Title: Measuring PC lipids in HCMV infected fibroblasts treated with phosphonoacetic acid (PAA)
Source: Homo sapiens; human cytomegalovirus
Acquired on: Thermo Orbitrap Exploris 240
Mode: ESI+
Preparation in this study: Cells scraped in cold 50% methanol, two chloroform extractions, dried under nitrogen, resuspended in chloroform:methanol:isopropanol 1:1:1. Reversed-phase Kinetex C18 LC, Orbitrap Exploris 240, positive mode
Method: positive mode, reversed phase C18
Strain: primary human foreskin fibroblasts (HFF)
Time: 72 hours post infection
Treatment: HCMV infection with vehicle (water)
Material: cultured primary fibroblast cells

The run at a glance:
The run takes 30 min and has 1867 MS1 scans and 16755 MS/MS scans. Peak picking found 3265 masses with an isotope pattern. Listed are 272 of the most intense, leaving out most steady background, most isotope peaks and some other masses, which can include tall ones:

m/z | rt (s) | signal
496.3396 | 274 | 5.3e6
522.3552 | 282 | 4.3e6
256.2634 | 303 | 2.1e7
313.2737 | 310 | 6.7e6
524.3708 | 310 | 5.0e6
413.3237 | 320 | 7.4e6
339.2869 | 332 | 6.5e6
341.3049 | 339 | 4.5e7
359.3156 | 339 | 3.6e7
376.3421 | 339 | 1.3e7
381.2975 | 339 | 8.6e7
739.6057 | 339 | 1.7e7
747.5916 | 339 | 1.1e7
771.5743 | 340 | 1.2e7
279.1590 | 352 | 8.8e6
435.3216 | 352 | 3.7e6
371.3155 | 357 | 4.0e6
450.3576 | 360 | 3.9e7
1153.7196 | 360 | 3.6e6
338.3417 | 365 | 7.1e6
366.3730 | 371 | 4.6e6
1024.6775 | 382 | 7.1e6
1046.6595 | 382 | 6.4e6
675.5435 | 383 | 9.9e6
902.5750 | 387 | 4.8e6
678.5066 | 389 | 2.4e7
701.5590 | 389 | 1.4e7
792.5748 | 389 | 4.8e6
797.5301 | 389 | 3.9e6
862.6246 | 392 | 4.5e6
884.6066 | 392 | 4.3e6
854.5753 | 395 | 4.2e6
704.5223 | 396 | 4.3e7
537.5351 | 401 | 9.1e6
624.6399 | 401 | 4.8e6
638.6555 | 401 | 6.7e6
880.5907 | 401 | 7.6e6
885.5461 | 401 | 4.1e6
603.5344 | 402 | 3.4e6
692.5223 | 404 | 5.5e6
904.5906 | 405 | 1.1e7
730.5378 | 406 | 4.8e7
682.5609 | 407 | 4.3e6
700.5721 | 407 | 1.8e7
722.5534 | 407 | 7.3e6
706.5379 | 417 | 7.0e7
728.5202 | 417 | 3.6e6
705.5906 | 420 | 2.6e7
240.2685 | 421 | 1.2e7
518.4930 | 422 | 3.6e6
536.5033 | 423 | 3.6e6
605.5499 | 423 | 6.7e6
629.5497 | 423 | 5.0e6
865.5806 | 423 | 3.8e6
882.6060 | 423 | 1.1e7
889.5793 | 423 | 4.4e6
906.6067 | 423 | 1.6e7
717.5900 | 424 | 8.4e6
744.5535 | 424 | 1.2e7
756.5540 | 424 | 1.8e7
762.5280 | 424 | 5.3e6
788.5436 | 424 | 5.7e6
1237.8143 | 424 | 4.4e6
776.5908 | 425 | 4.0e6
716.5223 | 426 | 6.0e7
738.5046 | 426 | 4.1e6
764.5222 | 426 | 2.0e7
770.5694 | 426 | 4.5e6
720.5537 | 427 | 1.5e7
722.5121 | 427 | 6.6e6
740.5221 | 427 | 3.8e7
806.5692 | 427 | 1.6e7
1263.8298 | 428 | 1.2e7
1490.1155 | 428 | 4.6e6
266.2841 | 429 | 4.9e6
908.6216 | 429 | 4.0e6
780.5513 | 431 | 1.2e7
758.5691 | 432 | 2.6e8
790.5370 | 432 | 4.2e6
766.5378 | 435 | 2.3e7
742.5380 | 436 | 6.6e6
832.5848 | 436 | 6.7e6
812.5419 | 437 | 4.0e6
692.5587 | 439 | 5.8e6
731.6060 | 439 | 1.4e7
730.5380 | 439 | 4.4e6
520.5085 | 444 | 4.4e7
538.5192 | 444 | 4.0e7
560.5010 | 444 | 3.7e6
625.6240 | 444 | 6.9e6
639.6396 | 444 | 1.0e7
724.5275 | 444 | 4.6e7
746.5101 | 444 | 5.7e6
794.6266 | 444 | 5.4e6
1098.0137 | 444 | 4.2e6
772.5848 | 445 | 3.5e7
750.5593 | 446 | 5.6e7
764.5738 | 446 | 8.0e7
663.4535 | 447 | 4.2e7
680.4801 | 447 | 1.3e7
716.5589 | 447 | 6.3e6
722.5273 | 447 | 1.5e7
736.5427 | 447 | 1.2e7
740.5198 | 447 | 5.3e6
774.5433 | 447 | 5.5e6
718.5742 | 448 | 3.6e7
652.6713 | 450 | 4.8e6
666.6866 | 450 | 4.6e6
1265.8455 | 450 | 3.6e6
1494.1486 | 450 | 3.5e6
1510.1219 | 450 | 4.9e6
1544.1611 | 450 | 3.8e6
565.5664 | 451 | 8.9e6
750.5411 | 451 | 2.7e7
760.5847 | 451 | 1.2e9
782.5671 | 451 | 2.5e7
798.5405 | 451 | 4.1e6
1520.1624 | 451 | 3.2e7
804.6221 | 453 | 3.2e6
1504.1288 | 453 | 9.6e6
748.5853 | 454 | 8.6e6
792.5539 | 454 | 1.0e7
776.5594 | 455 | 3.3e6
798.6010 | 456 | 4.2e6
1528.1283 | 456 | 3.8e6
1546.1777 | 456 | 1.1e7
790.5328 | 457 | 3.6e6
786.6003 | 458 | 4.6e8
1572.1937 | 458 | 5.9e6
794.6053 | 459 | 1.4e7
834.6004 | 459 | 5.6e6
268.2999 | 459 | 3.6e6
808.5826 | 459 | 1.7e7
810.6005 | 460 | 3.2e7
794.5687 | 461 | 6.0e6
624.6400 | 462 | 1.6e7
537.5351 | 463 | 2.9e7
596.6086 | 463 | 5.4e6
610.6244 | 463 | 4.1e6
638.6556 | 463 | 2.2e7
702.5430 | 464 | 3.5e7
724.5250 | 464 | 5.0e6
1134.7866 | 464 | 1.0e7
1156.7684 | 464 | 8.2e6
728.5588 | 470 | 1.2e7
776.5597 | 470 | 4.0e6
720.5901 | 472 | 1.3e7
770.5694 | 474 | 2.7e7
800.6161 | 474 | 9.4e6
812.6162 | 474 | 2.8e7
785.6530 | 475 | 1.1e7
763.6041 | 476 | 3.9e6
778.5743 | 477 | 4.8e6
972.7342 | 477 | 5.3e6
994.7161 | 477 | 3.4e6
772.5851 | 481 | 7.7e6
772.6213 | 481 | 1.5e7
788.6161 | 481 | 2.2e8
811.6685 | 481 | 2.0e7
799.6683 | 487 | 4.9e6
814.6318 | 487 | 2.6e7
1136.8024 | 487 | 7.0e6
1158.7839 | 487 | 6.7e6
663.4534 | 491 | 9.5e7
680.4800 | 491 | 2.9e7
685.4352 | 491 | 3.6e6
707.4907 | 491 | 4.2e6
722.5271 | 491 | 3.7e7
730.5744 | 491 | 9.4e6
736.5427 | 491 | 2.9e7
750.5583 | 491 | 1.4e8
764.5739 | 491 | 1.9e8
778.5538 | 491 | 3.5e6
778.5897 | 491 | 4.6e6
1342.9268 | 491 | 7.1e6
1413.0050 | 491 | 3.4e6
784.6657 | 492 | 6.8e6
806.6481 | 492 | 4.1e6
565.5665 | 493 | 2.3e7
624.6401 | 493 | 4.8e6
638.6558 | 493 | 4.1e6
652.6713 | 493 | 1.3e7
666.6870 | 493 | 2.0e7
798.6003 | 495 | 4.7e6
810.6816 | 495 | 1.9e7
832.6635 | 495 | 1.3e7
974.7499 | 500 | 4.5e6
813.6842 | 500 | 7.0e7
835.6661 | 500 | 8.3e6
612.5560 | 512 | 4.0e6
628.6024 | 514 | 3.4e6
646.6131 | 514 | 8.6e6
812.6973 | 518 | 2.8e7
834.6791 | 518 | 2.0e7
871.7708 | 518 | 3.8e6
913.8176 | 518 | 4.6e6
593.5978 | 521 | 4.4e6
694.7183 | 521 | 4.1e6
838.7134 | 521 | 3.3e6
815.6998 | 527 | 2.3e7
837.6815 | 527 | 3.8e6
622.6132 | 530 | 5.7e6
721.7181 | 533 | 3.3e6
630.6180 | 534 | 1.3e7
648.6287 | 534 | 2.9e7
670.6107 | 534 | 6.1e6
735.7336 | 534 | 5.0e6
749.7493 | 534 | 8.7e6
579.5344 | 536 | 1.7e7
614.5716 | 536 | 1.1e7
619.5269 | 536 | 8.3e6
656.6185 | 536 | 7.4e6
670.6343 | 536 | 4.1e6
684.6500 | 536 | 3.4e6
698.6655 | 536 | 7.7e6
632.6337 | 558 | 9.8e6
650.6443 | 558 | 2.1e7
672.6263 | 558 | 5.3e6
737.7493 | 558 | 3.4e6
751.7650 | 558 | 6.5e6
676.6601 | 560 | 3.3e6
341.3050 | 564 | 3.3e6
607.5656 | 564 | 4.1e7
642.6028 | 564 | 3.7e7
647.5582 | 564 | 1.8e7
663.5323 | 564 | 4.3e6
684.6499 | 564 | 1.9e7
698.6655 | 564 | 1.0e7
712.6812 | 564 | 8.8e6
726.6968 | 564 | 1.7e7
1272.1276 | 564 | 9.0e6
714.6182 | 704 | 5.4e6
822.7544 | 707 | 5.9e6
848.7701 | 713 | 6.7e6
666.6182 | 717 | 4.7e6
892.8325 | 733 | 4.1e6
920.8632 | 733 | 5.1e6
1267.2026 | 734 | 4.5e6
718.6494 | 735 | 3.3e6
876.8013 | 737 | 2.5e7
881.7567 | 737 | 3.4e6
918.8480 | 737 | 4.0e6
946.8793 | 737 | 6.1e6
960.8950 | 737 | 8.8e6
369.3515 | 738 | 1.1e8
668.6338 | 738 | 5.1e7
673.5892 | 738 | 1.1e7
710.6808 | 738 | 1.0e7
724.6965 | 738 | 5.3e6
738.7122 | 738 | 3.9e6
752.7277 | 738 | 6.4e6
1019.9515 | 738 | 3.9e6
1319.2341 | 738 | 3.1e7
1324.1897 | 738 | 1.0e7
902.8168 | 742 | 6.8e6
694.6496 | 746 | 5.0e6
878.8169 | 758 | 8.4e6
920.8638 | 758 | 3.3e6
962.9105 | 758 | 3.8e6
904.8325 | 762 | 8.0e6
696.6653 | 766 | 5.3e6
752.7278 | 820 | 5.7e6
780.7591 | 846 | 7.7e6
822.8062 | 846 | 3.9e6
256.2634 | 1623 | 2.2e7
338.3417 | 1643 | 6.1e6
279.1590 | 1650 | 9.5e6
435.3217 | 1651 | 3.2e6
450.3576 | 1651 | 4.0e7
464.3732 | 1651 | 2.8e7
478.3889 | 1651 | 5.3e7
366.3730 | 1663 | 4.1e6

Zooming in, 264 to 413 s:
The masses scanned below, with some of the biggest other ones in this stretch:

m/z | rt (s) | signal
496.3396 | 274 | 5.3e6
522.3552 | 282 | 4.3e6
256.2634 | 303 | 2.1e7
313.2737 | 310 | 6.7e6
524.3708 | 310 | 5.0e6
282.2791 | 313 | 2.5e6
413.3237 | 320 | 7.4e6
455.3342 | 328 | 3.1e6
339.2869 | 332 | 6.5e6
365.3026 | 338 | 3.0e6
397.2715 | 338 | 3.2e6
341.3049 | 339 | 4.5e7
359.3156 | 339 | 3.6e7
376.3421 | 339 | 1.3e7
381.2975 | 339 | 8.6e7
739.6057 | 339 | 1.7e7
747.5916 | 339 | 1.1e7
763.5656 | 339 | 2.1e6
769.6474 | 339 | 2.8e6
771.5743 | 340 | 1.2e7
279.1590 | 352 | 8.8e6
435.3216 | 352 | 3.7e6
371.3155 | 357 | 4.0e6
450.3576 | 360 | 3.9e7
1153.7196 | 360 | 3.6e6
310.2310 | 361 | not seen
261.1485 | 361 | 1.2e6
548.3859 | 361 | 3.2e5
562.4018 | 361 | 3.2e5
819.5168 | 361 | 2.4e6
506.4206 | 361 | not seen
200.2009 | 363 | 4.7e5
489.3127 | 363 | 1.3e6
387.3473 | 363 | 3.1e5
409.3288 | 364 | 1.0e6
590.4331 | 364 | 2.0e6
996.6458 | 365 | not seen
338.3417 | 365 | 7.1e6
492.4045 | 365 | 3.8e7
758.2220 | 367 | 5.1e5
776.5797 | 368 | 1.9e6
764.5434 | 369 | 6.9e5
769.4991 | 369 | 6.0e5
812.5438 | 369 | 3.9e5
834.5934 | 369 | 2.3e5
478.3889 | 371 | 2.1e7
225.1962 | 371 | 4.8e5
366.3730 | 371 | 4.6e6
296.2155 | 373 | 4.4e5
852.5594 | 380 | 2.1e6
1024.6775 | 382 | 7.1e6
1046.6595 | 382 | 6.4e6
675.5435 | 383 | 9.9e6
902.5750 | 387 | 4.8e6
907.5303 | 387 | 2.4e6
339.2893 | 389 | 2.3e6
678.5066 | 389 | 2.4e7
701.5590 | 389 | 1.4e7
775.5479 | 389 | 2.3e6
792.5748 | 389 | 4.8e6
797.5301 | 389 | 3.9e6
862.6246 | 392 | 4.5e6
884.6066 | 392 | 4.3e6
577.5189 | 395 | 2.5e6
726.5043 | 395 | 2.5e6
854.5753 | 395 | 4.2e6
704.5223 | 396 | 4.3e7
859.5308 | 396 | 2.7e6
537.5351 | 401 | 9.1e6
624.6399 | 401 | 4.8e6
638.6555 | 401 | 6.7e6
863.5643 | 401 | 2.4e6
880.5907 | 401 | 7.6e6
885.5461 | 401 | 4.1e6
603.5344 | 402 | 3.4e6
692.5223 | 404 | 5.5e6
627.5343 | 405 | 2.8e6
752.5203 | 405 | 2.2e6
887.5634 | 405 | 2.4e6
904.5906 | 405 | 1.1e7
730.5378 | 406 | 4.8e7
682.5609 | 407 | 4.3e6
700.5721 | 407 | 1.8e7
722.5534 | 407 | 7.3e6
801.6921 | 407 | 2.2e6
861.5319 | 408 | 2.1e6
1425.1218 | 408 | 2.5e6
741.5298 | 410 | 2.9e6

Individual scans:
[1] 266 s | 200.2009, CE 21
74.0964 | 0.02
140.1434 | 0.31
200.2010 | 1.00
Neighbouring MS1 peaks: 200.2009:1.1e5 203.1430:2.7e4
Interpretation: The ion is C12H26NO+.
Peaks: 200.2010 = C12H26NO+ (precursor); 140.1434 = C9H18N+ loss of C3H8O; 74.0964 = C4H12N+

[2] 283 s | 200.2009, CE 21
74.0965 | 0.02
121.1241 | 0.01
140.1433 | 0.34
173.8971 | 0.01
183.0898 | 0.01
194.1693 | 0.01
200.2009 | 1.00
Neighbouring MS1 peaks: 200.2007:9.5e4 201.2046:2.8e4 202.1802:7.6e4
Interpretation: The ion is C12H26NO+.
Peaks: 200.2009 = C12H26NO+ (precursor); 140.1433 = C9H18N+ loss of C3H8O; 74.0965 = C4H12N+

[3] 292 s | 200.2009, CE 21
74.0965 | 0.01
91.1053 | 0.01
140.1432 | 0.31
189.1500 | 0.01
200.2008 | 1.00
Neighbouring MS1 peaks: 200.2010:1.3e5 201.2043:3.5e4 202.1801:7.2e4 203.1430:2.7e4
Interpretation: Likely formula C12H25NO ([M+H]+, ion C12H26NO+).
Peaks: 200.2008 = C12H26NO+ (precursor); 140.1432 = C9H18N+ loss of C3H8O

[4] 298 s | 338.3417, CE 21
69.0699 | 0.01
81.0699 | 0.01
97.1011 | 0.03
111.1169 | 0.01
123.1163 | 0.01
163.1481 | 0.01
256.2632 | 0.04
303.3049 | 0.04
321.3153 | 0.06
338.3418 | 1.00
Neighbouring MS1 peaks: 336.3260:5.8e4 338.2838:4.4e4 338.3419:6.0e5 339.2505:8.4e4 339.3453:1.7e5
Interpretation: The ion is C22H44NO+. Likely class: Fatty Acyls.
Peaks: 338.3418 = C22H44NO+ (precursor); 321.3153 = C22H41O+ loss of NH3; 303.3049 = C22H39+ loss of H2O + NH3; 256.2632 = C16H34NO+ loss of C6H10; 163.1481 = C12H19+; 123.1163 = C9H15+; 111.1169 = C8H15+; 97.1011 = C7H13+; 81.0699 = C6H9+; 69.0699 = C5H9+

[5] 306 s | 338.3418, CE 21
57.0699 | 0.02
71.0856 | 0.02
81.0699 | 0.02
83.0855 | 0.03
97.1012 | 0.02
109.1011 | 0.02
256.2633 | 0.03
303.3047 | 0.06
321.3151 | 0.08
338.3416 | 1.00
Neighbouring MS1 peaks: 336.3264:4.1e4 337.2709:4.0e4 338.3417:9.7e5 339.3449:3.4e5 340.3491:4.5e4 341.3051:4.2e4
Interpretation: The ion is C22H44NO+. Likely class: Fatty Acyls.
Peaks: 338.3416 = C22H44NO+ (precursor); 321.3151 = C22H41O+ loss of NH3; 303.3047 = C22H39+ loss of H2O + NH3; 256.2633 = C16H34NO+ loss of C6H10; 109.1011 = C8H13+; 97.1012 = C7H13+; 83.0855 = C6H11+; 81.0699 = C6H9+; 71.0856 = C5H11+; 57.0699 = C4H9+

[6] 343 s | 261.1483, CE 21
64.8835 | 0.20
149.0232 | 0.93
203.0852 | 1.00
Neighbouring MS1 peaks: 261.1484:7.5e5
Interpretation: Best ion formula, uncertain: C16H21O3+.

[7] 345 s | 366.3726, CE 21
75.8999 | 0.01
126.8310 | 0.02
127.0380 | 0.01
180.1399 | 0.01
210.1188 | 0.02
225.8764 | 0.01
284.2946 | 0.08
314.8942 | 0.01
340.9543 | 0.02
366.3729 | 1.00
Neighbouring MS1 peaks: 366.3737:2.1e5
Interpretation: The ion is C24H48NO+. A better scan would help confirm this.

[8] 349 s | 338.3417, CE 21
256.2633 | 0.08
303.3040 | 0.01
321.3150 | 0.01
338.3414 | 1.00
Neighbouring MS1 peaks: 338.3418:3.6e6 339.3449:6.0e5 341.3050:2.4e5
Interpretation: Likely formula C22H43NO ([M+H]+, ion C22H44NO+).
Peaks: 338.3414 = C22H44NO+ (precursor); 321.3150 = C22H41O+ loss of NH3; 303.3040 = C22H39+ loss of H2O + NH3; 256.2633 = C16H34NO+ loss of C6H10

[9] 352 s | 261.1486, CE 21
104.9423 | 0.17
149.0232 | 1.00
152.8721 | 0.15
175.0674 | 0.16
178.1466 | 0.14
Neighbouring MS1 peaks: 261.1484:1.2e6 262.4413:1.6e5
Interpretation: Best ion formula, uncertain: C16H21O3+.
Peaks: 149.0232 = C8H5O3+

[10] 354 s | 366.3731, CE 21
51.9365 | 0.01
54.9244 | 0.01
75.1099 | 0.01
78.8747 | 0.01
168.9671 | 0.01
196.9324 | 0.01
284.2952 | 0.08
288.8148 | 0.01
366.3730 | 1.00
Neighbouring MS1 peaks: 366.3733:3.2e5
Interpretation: Best ion formula, uncertain: C24H48NO+.

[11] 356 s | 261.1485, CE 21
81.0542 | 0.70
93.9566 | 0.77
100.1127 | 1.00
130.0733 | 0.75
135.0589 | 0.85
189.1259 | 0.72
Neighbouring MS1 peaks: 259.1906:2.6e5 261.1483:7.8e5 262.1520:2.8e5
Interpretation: Best ion formula, uncertain: C16H21O3+. A better scan would help confirm this. Much of the strong signal is not assigned to this ion.

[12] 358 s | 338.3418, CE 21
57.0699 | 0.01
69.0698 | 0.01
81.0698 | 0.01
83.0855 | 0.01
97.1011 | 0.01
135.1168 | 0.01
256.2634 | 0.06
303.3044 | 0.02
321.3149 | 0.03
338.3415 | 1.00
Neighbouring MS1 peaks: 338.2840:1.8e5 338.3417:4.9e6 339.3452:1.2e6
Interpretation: Likely formula C22H43NO ([M+H]+, ion C22H44NO+).
Peaks: 338.3415 = C22H44NO+ (precursor); 321.3149 = C22H41O+ loss of NH3; 303.3044 = C22H39+ loss of H2O + NH3; 256.2634 = C16H34NO+ loss of C6H10; 135.1168 = C10H15+; 97.1011 = C7H13+; 83.0855 = C6H11+; 81.0698 = C6H9+; 69.0698 = C5H9+; 57.0699 = C4H9+

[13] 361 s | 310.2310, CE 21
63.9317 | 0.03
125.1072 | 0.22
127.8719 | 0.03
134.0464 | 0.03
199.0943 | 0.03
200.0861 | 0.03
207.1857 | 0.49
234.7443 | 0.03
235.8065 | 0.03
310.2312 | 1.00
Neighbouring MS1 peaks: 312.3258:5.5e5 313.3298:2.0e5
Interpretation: Tentatively N,N'-dicyclohexylthiomorpholine-4-carboximidamide, C1CCC(N=C(NC2CCCCC2)N2CCSCC2)CC1 (C17H31N3S, [M+H]+). A better scan would help confirm this.
Peaks: 310.2312 = C17H32N3S+ (precursor); 207.1857 = C13H23N2+; 125.1072 = C7H13N2+
Ranked candidates for C17H31N3S [M+H]+: N,N'-dicyclohexylthiomorpholine-4-carboximidamide, C1CCC(N=C(NC2CCCCC2)N2CCSCC2)CC1 52%; other 48%

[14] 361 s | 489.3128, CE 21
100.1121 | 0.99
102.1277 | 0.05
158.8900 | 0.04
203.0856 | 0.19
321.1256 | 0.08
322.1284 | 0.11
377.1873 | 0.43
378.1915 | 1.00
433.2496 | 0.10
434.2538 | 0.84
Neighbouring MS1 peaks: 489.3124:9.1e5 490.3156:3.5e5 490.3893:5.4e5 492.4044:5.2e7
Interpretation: The ion is C29H46O4P+. A better scan would help confirm this. Much of the strong signal is not assigned to this ion.

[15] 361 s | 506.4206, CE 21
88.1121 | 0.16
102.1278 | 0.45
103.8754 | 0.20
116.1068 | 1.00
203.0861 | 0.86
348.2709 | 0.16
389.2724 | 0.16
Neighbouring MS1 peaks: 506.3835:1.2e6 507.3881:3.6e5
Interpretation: Best ion formula, uncertain: C31H56NO4+. A better scan would help confirm this.
Peaks: 116.1068 = C6H14NO+; 102.1278 = C6H16N+; 88.1121 = C5H14N+

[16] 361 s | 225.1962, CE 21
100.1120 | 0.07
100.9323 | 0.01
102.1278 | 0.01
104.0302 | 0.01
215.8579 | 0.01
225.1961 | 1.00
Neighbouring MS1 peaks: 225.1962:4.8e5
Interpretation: Likely formula C13H24N2O ([M+H]+, ion C13H25N2O+).
Peaks: 225.1961 = C13H25N2O+ (precursor); 102.1278 = C6H16N+; 100.1120 = C6H14N+
Ranked candidates for C13H24N2O [M+H]+: Dicyclohexylurea, O=C(NC1CCCCC1)NC1CCCCC1 39%; other 61%

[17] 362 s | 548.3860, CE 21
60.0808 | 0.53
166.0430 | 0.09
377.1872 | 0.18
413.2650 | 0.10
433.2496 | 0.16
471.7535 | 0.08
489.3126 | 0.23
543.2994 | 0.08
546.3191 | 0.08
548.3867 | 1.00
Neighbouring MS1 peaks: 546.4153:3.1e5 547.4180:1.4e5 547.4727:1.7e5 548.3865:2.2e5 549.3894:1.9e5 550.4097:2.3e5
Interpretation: Losses from the precursor: C3H9N to 489.3126.

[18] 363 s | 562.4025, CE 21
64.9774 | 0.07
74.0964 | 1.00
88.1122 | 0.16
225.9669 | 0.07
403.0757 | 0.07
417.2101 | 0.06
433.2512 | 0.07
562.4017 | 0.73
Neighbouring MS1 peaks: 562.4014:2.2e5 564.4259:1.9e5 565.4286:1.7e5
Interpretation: Not annotated.

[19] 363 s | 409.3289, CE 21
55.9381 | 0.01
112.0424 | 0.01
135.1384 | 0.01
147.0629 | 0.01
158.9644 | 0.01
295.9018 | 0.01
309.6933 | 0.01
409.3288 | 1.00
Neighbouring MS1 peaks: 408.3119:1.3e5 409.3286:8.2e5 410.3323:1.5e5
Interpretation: The ion is C23H46NaO4+. Another ion of the same compound would help confirm this.

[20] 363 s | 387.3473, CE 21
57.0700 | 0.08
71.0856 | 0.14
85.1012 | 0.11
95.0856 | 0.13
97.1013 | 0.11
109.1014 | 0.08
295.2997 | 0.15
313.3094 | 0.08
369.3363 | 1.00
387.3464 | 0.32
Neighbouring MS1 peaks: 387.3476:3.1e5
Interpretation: Tentatively the lipid MG 20:0 (C23H46O4, [M+H]+).
Peaks: 387.3464 = C23H47O4+ (precursor); 369.3363 = C23H45O3+ loss of H2O; 313.3094 = C20H41O2+ loss of C3H6O2; 295.2997 = C20H39O+ loss of C3H8O3; 109.1014 = C8H13+; 97.1013 = C7H13+; 95.0856 = C7H11+; 85.1012 = C6H13+; 71.0856 = C5H11+; 57.0700 = C4H9+

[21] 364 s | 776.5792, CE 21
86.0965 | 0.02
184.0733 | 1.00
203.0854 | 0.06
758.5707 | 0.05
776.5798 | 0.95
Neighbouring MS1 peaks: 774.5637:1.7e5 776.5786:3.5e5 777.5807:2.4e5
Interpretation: Likely the lipid PC 34:1;O (C42H82NO9P, [M+H]+).
Peaks: 776.5798 = C42H83NO9P+ (precursor); 758.5707 = C42H81NO8P+ loss of H2O; 203.0854 = C16H11+; 184.0733 = C5H15NO4P+

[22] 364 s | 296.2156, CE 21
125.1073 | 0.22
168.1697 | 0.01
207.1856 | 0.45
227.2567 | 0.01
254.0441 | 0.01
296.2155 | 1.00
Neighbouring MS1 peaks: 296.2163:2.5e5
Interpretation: Formula candidates: C16H30N3S+ 0.72. The first would be C16H29N3S as [M+H]+. Assuming C16H30N3S+: fragment formulas: 207.1856 C13H23N2+, 125.1073 C7H13N2+.

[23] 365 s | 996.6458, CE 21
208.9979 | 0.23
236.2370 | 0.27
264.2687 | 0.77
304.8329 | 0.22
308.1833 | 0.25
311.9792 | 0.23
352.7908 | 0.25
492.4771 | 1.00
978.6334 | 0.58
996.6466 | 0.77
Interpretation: Likely formula C50H93NO18 ([M+H]+, ion C50H94NO18+).
Peaks: 996.6466 = C50H94NO18+ (precursor); 978.6334 = C50H92NO17+ loss of H2O; 492.4771 = C32H62NO2+; 264.2687 = C18H34N+; 236.2370 = C16H30N+
Ranked candidates for C50H93NO18 [M+H]+: CCCCCCCCCCCCCC=CC(O)C(COC1OC(CO)C(OC2OC(CO)C(OC3OC(CO)C(O)C(O)C3O)C(O)C2O)C(O)C1O)NC(=O)CCCCCCCCCCCCC 16%; iGb3Cer d18:1/14:0, CCCCCCCCCCCCCC=CC(O)C(COC1OC(CO)C(OC2OC(CO)C(O)C(OC3OC(CO)C(O)C(O)C3O)C2O)C(O)C1O)NC(=O)CCCCCCCCCCCCC 10%; CCCCCCCCCCCCCCCCCCCCCCCCCC=CC(O)C(COC1OC(CO)C(OC2OC(CO)C(OC3OC(CO)C(O)C(O)C3O)C(O)C2O)C(O)C1O)NC(C)=O 4%; other 70%

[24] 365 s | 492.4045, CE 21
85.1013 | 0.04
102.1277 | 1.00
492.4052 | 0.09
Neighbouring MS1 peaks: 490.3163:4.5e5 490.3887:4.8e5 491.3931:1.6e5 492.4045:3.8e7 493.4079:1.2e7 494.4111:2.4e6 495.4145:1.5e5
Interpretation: Best ion formula, uncertain: C30H54NO4+.
Peaks: 492.4052 = C30H54NO4+ (precursor); 102.1277 = C6H16N+; 85.1013 = C6H13+

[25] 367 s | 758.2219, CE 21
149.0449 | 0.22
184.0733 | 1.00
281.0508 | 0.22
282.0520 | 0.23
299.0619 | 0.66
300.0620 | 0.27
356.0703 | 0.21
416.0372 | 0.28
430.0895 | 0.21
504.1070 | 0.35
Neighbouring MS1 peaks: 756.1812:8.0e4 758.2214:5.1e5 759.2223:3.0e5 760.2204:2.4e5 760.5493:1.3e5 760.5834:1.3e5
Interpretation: No confident match or formula.

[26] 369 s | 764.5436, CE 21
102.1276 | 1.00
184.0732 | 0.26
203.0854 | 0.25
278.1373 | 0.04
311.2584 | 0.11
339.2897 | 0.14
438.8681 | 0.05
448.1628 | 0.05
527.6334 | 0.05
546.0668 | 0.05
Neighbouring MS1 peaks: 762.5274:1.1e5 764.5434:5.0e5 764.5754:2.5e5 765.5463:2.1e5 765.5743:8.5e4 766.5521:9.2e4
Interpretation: Likely the lipid PS 34:0 (C40H78NO10P, [M+H]+).
Peaks: 339.2897 = C21H39O3+; 311.2584 = C19H35O3+; 203.0854 = C16H11+; 184.0732 = C5H15NO4P+; 102.1276 = C6H16N+

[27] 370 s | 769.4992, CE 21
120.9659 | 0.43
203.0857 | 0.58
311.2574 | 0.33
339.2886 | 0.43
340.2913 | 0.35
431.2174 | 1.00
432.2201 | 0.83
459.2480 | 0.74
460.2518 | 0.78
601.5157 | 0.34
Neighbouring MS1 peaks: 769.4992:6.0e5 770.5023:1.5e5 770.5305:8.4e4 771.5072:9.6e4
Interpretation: Likely formula C40H75O10P ([M+Na]+, ion C40H75NaO10P+). A better scan would help confirm this.
Peaks: 601.5157 = C37H70NaO4+; 459.2480 = C21H41NaO7P+; 431.2174 = C19H37NaO7P+; 339.2886 = C21H39O3+; 311.2574 = C19H35O3+; 203.0857 = C16H11+

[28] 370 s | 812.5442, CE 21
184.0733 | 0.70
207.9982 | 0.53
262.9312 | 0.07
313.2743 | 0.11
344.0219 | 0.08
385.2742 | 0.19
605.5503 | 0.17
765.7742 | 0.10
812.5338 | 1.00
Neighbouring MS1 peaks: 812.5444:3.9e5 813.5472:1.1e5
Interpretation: Likely the lipid PS 38:4 (C44H78NO10P, [M+H]+).
Peaks: 812.5338 = C44H79NO10P+ (precursor); 605.5503 = C39H73O4+; 385.2742 = C25H37O3+; 313.2743 = C19H37O3+; 184.0733 = C5H15NO4P+

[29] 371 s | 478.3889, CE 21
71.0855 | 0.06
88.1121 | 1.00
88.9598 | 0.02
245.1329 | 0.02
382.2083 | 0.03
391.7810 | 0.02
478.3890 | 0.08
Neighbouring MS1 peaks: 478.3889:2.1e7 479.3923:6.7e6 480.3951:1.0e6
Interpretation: Best ion formula, uncertain: C29H52NO4+. Likely class: Steroids and steroid derivatives.
Peaks: 478.3890 = C29H52NO4+ (precursor); 88.1121 = C5H14N+; 71.0855 = C5H11+

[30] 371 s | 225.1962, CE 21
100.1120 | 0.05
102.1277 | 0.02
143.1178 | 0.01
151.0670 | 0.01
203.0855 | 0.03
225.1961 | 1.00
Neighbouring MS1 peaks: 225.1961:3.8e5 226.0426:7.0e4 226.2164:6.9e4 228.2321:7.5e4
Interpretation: Best ion formula, uncertain: C13H25N2O+.
Peaks: 225.1961 = C13H25N2O+ (precursor); 143.1178 = C7H15N2O+ loss of C6H10; 102.1277 = C6H16N+; 100.1120 = C6H14N+
Ranked candidates for C13H24N2O [M+H]+: Dicyclohexylurea, O=C(NC1CCCCC1)NC1CCCCC1 21%; other 79%

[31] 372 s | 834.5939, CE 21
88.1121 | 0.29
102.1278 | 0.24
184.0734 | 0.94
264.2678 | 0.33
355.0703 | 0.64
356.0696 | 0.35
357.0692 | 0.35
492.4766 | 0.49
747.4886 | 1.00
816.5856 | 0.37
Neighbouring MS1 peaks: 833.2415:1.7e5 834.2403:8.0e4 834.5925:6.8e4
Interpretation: No annotation. The spectrum may be mixed.

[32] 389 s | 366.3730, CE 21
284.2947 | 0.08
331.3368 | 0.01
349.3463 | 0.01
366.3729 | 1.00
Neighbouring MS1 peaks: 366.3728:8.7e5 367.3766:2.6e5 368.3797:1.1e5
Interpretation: The ion is C24H48NO+.
Peaks: 366.3729 = C24H48NO+ (precursor); 349.3463 = C24H45O+ loss of NH3; 331.3368 = C24H43+ loss of H2O + NH3; 284.2947 = C18H38NO+ loss of C6H10

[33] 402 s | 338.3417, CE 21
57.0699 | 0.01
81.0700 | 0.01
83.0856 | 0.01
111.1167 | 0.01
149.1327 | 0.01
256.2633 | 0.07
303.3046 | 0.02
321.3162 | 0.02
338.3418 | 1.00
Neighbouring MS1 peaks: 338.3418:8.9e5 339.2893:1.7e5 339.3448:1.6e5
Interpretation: Likely formula C22H43NO ([M+H]+, ion C22H44NO+).
Peaks: 338.3418 = C22H44NO+ (precursor); 303.3046 = C22H39+ loss of H2O + NH3; 256.2633 = C16H34NO+ loss of C6H10; 149.1327 = C11H17+; 111.1167 = C8H15+; 83.0856 = C6H11+; 81.0700 = C6H9+; 57.0699 = C4H9+
Ranked candidates for C22H43NO [M+H]+: N-cyclohexylhexadecanamide, CCCCCCCCCCCCCCCC(=O)NC1CCCCC1 11%; other 89%

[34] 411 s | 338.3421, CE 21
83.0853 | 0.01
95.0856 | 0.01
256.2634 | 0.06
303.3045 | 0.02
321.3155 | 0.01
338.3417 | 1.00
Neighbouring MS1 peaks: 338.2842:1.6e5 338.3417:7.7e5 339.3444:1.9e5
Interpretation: Likely formula C22H43NO ([M+H]+, ion C22H44NO+).
Peaks: 338.3417 = C22H44NO+ (precursor); 321.3155 = C22H41O+ loss of NH3; 303.3045 = C22H39+ loss of H2O + NH3; 256.2634 = C16H34NO+ loss of C6H10; 95.0856 = C7H11+; 83.0853 = C6H11+
Ranked candidates for C22H43NO [M+H]+: N-cyclohexylhexadecanamide, CCCCCCCCCCCCCCCC(=O)NC1CCCCC1 11%; other 89%

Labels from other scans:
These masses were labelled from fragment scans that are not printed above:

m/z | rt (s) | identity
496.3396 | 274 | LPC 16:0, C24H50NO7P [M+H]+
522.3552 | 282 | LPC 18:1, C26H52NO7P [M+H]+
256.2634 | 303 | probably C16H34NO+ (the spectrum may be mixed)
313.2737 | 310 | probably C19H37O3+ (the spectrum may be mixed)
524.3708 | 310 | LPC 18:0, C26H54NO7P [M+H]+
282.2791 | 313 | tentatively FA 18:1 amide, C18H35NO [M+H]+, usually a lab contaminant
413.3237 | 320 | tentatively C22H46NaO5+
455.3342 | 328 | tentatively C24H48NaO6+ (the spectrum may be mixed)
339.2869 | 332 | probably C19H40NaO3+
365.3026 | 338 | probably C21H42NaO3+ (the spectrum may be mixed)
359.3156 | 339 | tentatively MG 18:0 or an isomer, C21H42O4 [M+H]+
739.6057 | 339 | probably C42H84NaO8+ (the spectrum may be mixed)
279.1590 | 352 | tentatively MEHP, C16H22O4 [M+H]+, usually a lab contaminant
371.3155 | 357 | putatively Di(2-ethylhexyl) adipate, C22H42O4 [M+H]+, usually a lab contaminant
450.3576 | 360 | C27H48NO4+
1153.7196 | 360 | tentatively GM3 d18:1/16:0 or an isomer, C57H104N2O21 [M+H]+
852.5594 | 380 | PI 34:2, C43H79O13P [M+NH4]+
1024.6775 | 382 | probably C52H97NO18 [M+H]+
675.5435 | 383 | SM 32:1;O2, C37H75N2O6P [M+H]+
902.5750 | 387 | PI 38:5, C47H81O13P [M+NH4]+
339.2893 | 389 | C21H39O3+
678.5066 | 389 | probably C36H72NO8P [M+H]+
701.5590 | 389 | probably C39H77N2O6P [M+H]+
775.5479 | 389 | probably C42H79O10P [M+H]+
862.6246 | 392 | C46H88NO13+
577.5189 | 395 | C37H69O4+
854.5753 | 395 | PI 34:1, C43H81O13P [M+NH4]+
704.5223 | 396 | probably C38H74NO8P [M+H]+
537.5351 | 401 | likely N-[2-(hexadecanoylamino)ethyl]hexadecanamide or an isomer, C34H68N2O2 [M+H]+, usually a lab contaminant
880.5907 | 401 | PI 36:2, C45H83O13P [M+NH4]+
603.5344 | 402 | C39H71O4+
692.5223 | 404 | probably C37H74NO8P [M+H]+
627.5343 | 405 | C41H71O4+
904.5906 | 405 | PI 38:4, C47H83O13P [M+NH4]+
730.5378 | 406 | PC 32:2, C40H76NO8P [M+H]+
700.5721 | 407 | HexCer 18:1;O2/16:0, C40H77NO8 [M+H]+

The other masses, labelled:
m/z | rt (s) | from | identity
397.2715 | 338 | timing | probably [M+K]+ of the molecule that gives 359.3156 (tentatively MG 18:0 or an isomer)
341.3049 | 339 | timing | probably [M+H-H2O]+ of the molecule that gives 359.3156 (tentatively MG 18:0 or an isomer)
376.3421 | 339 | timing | probably [M+NH4]+ of the molecule that gives 359.3156 (tentatively MG 18:0 or an isomer)
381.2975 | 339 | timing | probably [M+Na]+ of the molecule that gives 359.3156 (tentatively MG 18:0 or an isomer)
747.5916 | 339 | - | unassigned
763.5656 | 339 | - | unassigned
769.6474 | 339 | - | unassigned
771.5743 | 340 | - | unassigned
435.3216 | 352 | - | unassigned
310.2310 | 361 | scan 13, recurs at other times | tentatively N,N'-dicyclohexylthiomorpholine-4-carboximidamide, C17H31N3S [M+H]+ (not in the survey scan, so doubtful) (perhaps background, or a peak's tail)
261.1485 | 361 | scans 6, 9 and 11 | tentatively C16H21O3+
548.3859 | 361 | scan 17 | unassigned
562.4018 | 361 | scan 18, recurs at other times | unassigned (perhaps background, or a peak's tail)
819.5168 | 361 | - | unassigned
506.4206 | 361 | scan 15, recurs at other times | tentatively C31H56NO4+ (not in the survey scan, so doubtful) (perhaps background, or a peak's tail)
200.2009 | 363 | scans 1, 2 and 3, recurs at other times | probably C12H25NO [M+H]+ (perhaps background, or a peak's tail)
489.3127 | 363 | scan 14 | probably C29H46O4P+ (the spectrum may be mixed)
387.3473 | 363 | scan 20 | tentatively MG 20:0, C23H46O4 [M+H]+
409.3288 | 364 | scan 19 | probably C23H46NaO4+
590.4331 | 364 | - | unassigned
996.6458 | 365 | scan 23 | probably C50H93NO18 [M+H]+ (not in the survey scan, so doubtful)
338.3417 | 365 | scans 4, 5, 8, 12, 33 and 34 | probably C22H43NO [M+H]+
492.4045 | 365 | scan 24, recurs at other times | tentatively C30H54NO4+ (perhaps background, or a peak's tail)
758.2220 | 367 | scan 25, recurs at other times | unassigned (perhaps background, or a peak's tail)
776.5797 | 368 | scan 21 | likely PC 34:1;O, C42H82NO9P [M+H]+
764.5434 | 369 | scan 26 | likely PS 34:0, C40H78NO10P [M+H]+
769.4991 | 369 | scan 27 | probably C40H75O10P [M+Na]+
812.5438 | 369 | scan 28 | likely PS 38:4, C44H78NO10P [M+H]+
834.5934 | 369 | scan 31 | unassigned
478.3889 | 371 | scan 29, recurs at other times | tentatively C29H52NO4+ (perhaps background, or a peak's tail)
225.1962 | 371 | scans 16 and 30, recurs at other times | probably C13H24N2O [M+H]+ (perhaps background, or a peak's tail)
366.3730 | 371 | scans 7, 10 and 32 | probably C24H48NO+
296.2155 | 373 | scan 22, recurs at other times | unassigned (perhaps background, or a peak's tail)
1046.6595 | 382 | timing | probably [M+Na]+ of the molecule that gives 1024.6775 (C52H97NO18)
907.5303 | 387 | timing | probably [M+Na]+ of the molecule that gives 902.5750 (PI 38:5)
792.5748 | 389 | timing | probably [M+NH4]+ of the molecule that gives 775.5479 (C42H79O10P)
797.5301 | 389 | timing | probably [M+Na]+ of the molecule that gives 775.5479 (C42H79O10P)
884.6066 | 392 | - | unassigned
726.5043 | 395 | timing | probably [M+Na]+ of the molecule that gives 704.5223 (C38H74NO8P)
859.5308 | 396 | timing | probably [M+Na]+ of the molecule that gives 854.5753 (PI 34:1)
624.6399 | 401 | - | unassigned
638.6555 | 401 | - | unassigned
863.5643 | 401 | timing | probably [M+H]+ of the molecule that gives 880.5907 (PI 36:2)
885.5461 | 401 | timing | probably [M+Na]+ of the molecule that gives 880.5907 (PI 36:2)
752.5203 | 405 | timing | probably [M+Na]+ of the molecule that gives 730.5378 (PC 32:2)
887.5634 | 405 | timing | probably [M+H]+ of the molecule that gives 904.5906 (PI 38:4)
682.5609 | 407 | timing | probably [M+H-H2O]+ of the molecule that gives 700.5721 (HexCer 18:1;O2/16:0)
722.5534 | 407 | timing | probably [M+Na]+ of the molecule that gives 700.5721 (HexCer 18:1;O2/16:0)
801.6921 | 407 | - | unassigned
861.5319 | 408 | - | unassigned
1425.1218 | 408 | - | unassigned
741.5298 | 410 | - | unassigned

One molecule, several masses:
- At 339 s, 5 masses probably come from one molecule, tentatively MG 18:0 or an isomer (C21H42O4): 359.3156 [M+H]+, 381.2975 [M+Na]+, 376.3421 [M+NH4]+, 397.2715 [M+K]+ and 341.3049 [M+H-H2O]+.
- At 382 s, 2 masses probably come from one molecule, C52H97NO18: 1024.6775 [M+H]+ and 1046.6595 [M+Na]+.
- At 387 s, 2 masses probably come from one molecule, PI 38:5 (C47H81O13P): 902.5750 [M+NH4]+ and 907.5303 [M+Na]+.
- At 389 s, 3 masses probably come from one molecule, C42H79O10P: 775.5479 [M+H]+, 797.5301 [M+Na]+ and 792.5748 [M+NH4]+.
- At 395 s, 2 masses probably come from one molecule, PI 34:1 (C43H81O13P): 854.5753 [M+NH4]+ and 859.5308 [M+Na]+.
- At 396 s, 2 masses probably come from one molecule, C38H74NO8P: 704.5223 [M+H]+ and 726.5043 [M+Na]+.
- At 401 s, 3 masses probably come from one molecule, PI 36:2 (C45H83O13P): 880.5907 [M+NH4]+, 863.5643 [M+H]+ and 885.5461 [M+Na]+.
- At 405 s, 2 masses probably come from one molecule, PI 38:4 (C47H83O13P): 904.5906 [M+NH4]+ and 887.5634 [M+H]+.
- At 406 s, 2 masses probably come from one molecule, PC 32:2 (C40H76NO8P): 730.5378 [M+H]+ and 752.5203 [M+Na]+.
- At 407 s, 3 masses probably come from one molecule, HexCer 18:1;O2/16:0 (C40H77NO8): 700.5721 [M+H]+, 722.5534 [M+Na]+ and 682.5609 [M+H-H2O]+.